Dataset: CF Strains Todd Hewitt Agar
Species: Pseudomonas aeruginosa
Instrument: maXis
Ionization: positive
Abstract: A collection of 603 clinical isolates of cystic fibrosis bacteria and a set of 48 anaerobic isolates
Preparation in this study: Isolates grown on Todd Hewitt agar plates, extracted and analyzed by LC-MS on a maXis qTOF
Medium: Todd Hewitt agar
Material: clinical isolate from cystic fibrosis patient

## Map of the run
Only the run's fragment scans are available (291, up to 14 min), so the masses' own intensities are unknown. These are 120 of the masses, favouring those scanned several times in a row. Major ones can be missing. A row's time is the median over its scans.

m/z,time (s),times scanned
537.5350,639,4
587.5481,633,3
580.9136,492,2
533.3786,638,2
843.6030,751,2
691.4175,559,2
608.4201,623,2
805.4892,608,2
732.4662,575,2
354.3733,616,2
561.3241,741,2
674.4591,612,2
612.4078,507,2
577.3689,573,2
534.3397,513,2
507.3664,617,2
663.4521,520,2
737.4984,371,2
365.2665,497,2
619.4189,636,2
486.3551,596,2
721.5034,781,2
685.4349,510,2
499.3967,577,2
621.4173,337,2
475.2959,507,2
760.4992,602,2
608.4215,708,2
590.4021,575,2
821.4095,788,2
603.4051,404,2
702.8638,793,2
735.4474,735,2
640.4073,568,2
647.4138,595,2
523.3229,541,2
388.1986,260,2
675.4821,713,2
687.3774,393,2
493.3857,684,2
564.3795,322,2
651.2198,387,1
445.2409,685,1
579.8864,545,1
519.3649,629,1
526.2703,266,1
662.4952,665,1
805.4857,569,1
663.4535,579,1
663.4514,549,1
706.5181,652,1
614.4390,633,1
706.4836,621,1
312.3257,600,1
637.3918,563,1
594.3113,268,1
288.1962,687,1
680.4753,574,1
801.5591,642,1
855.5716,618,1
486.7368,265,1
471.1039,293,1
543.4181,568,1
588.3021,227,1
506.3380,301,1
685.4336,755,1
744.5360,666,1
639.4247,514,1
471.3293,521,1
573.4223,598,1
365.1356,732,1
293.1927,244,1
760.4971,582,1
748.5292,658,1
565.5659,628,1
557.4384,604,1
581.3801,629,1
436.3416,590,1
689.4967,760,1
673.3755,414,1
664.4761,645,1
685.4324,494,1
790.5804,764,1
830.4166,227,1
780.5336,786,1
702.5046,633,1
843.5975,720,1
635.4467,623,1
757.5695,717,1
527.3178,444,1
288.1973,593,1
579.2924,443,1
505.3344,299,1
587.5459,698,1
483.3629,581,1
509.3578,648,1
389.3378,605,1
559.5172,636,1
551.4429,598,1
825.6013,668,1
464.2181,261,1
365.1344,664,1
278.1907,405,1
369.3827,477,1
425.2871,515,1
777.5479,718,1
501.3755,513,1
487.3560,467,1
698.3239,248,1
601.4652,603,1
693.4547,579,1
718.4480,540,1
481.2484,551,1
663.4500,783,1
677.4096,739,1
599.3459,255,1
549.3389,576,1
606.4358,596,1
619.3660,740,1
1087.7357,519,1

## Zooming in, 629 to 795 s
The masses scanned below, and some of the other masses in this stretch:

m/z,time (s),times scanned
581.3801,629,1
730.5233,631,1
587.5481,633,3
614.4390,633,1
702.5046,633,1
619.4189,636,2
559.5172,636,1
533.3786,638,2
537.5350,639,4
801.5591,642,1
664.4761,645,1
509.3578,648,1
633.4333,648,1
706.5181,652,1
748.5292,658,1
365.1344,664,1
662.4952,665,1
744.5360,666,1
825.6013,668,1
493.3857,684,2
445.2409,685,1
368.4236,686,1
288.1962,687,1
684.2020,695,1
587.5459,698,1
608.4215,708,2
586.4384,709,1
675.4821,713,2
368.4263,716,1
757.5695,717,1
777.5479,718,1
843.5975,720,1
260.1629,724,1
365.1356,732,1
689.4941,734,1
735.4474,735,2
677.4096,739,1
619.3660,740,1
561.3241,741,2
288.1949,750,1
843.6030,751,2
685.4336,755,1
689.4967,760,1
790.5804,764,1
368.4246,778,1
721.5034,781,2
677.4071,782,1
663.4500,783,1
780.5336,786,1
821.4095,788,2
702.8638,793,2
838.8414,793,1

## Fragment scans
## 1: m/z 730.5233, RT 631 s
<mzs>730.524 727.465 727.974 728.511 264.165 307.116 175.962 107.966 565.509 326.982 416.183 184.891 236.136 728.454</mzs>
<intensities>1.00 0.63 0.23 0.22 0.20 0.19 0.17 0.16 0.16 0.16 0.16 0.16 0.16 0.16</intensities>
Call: No confident match or formula.

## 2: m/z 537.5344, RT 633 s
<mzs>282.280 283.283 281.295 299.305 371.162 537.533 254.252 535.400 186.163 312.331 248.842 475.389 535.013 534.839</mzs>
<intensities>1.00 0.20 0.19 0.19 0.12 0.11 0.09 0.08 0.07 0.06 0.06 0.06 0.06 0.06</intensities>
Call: C34H69N2O2+; most likely C34H68N2O2 as [M+H]+. No structure assigned.
Assigned peaks: 281.295: C18H37N2+; 282.280: C18H36NO+; 299.305: C18H39N2O+; 537.533: precursor
Chance of each structure for C34H68N2O2 [M+H]+: N-[2-(hexadecanoylamino)ethyl]hexadecanamide, CCCCCCCCCCCCCCCC(=O)NCCNC(=O)CCCCCCCCCCCCCCC (29%); 2-hexyl-N-[2-(2-hexyldecanoylamino)ethyl]decanamide, CCCCCCCCC(CCCCCC)C(=O)NCCNC(=O)C(CCCCCC)CCCCCCCC (5%); something else (66%)

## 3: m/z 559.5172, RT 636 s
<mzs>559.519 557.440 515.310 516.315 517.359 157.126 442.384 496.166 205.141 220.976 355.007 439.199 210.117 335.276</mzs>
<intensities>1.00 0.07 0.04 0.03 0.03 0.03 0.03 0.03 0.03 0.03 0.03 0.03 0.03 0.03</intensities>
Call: Comes out with scan 2, and the two masses fit one molecule, C34H68N2O2, as [M+H]+ there and [M+Na]+ here. So this ion is probably C34H68N2NaO2+.

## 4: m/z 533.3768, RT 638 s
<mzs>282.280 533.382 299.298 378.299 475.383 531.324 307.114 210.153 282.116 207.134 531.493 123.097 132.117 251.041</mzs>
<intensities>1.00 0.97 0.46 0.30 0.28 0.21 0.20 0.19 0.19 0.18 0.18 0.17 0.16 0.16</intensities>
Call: No annotation.

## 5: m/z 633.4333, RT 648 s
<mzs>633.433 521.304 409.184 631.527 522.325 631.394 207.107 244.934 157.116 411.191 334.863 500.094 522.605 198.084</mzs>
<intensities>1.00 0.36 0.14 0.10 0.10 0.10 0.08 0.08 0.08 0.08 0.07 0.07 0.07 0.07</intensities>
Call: Ion formula probably C35H62NaO8+.

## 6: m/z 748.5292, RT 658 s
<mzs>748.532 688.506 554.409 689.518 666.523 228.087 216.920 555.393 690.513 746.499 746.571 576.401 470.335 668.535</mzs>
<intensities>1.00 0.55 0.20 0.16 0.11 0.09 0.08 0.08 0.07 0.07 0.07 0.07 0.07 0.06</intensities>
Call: Ion formula probably C41H75NNaO9+. This ion alone may not settle the call.
Assigned peaks: 228.087: C10H14NO5+; 688.506: C39H71NNaO7+ (C2H4O2 lost); 748.532: precursor

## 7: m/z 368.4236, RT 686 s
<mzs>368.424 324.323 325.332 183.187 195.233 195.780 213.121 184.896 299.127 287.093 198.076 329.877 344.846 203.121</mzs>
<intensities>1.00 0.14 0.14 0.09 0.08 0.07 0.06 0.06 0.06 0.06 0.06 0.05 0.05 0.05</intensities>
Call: Ion formula probably C25H54N+. A better scan would help confirm this.

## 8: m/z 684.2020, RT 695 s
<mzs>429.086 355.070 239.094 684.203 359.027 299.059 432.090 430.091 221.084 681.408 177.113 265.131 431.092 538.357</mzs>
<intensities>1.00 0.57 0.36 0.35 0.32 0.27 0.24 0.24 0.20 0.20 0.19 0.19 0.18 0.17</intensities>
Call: Likely siloxane background ion. A better scan would help confirm this.

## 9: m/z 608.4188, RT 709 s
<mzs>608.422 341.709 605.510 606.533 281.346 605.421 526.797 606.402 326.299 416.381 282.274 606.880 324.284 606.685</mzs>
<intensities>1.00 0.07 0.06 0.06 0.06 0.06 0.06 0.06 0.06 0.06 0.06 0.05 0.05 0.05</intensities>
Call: Ion formula probably C36H60NNaO3P+. This ion alone may not settle the call.

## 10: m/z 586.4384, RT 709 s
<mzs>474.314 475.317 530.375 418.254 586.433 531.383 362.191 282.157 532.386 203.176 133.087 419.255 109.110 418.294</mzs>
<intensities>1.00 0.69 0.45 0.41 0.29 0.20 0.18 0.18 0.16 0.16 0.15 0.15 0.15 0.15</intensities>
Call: C36H61NO3P+; most likely C36H60NO3P as [M+H]+. No structure assigned. Likely class: Benzene and substituted derivatives. A better scan would help confirm this.
Assigned peaks: 474.314: C28H45NO3P+; 530.375: C32H53NO3P+ (C4H8 lost); 532.386: C32H55NO3P+ (C4H6 lost); 586.433: precursor
Chance of each structure for C36H60NO3P [M+H]+: CCCCN(CCCC)P(=O)(Oc1ccc(C(C)(C)C)cc1C(C)(C)C)Oc1ccc(C(C)(C)C)cc1C(C)(C)C (in silico) (9%); CC(C)(C)c1cc(C(C)(C)C)c(OP(N)(=O)Oc2c(C(C)(C)C)cc(C(C)(C)C)cc2C(C)(C)C)c(C(C)(C)C)c1 (in silico) (3%); something else (88%)

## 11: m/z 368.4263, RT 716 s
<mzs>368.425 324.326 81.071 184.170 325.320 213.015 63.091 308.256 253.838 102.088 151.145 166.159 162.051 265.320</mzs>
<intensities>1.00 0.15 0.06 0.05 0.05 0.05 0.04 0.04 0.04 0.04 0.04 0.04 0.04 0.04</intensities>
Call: Ion formula probably C25H54N+. A better scan would help confirm this.

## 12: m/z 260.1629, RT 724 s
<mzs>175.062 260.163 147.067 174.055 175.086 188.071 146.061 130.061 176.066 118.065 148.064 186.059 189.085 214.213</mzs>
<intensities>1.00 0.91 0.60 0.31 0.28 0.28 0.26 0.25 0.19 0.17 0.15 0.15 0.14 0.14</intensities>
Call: [M+H]+ of C16H21NO2; a weak lead is 2-heptyl-3-hydroxy-4(1H)-Quinolone, CCCCCCCc1nc2ccccc2c(O)c1O or something close to it.

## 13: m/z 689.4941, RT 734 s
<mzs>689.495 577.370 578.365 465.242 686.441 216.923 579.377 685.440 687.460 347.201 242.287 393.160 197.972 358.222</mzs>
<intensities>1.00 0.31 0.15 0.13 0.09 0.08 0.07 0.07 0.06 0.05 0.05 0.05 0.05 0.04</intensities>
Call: Unknown.

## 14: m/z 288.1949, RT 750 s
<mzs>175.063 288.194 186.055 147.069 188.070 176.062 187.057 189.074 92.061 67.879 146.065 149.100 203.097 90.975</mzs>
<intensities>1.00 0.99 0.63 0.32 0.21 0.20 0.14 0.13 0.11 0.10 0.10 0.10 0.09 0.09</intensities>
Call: The ion is C18H26NO2+.

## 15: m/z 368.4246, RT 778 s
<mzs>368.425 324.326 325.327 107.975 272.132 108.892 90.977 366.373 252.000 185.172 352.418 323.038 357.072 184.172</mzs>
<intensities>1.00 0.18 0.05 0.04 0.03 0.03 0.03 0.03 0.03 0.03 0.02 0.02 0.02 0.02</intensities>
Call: Ion formula probably C25H54N+. A better scan would help confirm this.

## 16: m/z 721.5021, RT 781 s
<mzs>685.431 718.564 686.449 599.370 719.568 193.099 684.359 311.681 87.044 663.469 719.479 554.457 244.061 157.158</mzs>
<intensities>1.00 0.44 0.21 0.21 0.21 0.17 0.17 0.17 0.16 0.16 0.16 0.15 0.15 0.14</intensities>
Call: By mass alone: 87.044 C4H7O2+.

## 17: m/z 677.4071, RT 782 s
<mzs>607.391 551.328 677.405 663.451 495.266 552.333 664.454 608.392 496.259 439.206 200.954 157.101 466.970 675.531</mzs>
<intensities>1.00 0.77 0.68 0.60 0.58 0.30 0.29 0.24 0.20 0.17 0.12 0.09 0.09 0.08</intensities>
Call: By mass alone: 157.101 C12H13+.

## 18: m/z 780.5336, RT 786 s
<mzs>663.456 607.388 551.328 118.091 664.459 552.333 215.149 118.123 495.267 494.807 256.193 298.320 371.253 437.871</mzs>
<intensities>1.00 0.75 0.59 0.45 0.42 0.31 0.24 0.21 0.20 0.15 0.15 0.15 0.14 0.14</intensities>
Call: By mass alone: 118.123 C6H16NO+.

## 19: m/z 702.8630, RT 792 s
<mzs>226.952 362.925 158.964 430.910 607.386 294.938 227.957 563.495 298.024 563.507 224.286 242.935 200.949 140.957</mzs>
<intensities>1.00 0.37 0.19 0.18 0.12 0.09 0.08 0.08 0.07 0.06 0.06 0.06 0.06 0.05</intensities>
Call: Likely salt cluster ion. A better scan would help confirm this.

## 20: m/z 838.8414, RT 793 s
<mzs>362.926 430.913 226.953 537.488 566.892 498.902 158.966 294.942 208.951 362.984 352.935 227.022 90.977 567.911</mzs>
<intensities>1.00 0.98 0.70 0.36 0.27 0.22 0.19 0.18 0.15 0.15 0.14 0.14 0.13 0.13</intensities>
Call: Likely salt cluster ion. A better scan would help confirm this.

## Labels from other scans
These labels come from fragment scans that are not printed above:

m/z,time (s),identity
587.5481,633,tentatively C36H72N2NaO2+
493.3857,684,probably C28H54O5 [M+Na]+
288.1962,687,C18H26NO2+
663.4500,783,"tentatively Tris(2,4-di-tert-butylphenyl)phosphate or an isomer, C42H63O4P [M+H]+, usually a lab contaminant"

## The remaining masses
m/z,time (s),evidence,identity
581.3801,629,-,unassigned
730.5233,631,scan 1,unassigned
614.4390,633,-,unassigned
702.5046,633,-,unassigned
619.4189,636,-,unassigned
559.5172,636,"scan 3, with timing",probably [M+Na]+ of the molecule that gives 537.5350 (C34H68N2O2)
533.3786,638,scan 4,unassigned
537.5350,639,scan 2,probably C34H68N2O2 [M+H]+
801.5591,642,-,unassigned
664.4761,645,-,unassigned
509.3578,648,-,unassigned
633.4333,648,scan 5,tentatively C35H62NaO8+
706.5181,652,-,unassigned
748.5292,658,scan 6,tentatively C41H75NNaO9+
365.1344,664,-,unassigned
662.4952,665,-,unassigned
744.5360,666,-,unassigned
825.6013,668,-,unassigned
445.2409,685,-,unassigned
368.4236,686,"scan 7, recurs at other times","tentatively C25H54N+ (perhaps background, or a peak's tail)"
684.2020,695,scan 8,probably a siloxane background ion
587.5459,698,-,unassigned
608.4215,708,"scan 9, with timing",probably [M+Na]+ of the molecule that gives 586.4384 (C36H60NO3P)
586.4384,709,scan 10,probably C36H60NO3P [M+H]+
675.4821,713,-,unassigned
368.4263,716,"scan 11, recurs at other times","tentatively C25H54N+ (perhaps background, or a peak's tail)"
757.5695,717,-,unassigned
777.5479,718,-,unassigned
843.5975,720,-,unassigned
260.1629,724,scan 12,"tentatively 2-heptyl-3-hydroxy-4(1H)-Quinolone or an isomer, C16H21NO2 [M+H]+"
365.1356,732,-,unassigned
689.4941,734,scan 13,unassigned
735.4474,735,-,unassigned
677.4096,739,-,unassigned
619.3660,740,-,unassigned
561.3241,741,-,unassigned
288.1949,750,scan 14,probably C18H26NO2+
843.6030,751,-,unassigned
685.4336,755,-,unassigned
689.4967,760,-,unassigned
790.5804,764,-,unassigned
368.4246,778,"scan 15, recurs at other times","tentatively C25H54N+ (perhaps background, or a peak's tail)"
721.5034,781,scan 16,unassigned
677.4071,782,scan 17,unassigned
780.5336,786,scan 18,unassigned
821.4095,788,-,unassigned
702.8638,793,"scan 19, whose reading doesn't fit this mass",unassigned
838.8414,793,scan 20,probably a salt cluster ion

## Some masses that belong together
- At 639 s, 2 masses probably come from one molecule, C34H68N2O2: 537.5350 [M+H]+ and 559.5172 [M+Na]+.
- At 709 s, 2 masses probably come from one molecule, C36H60NO3P: 586.4384 [M+H]+ and 608.4215 [M+Na]+.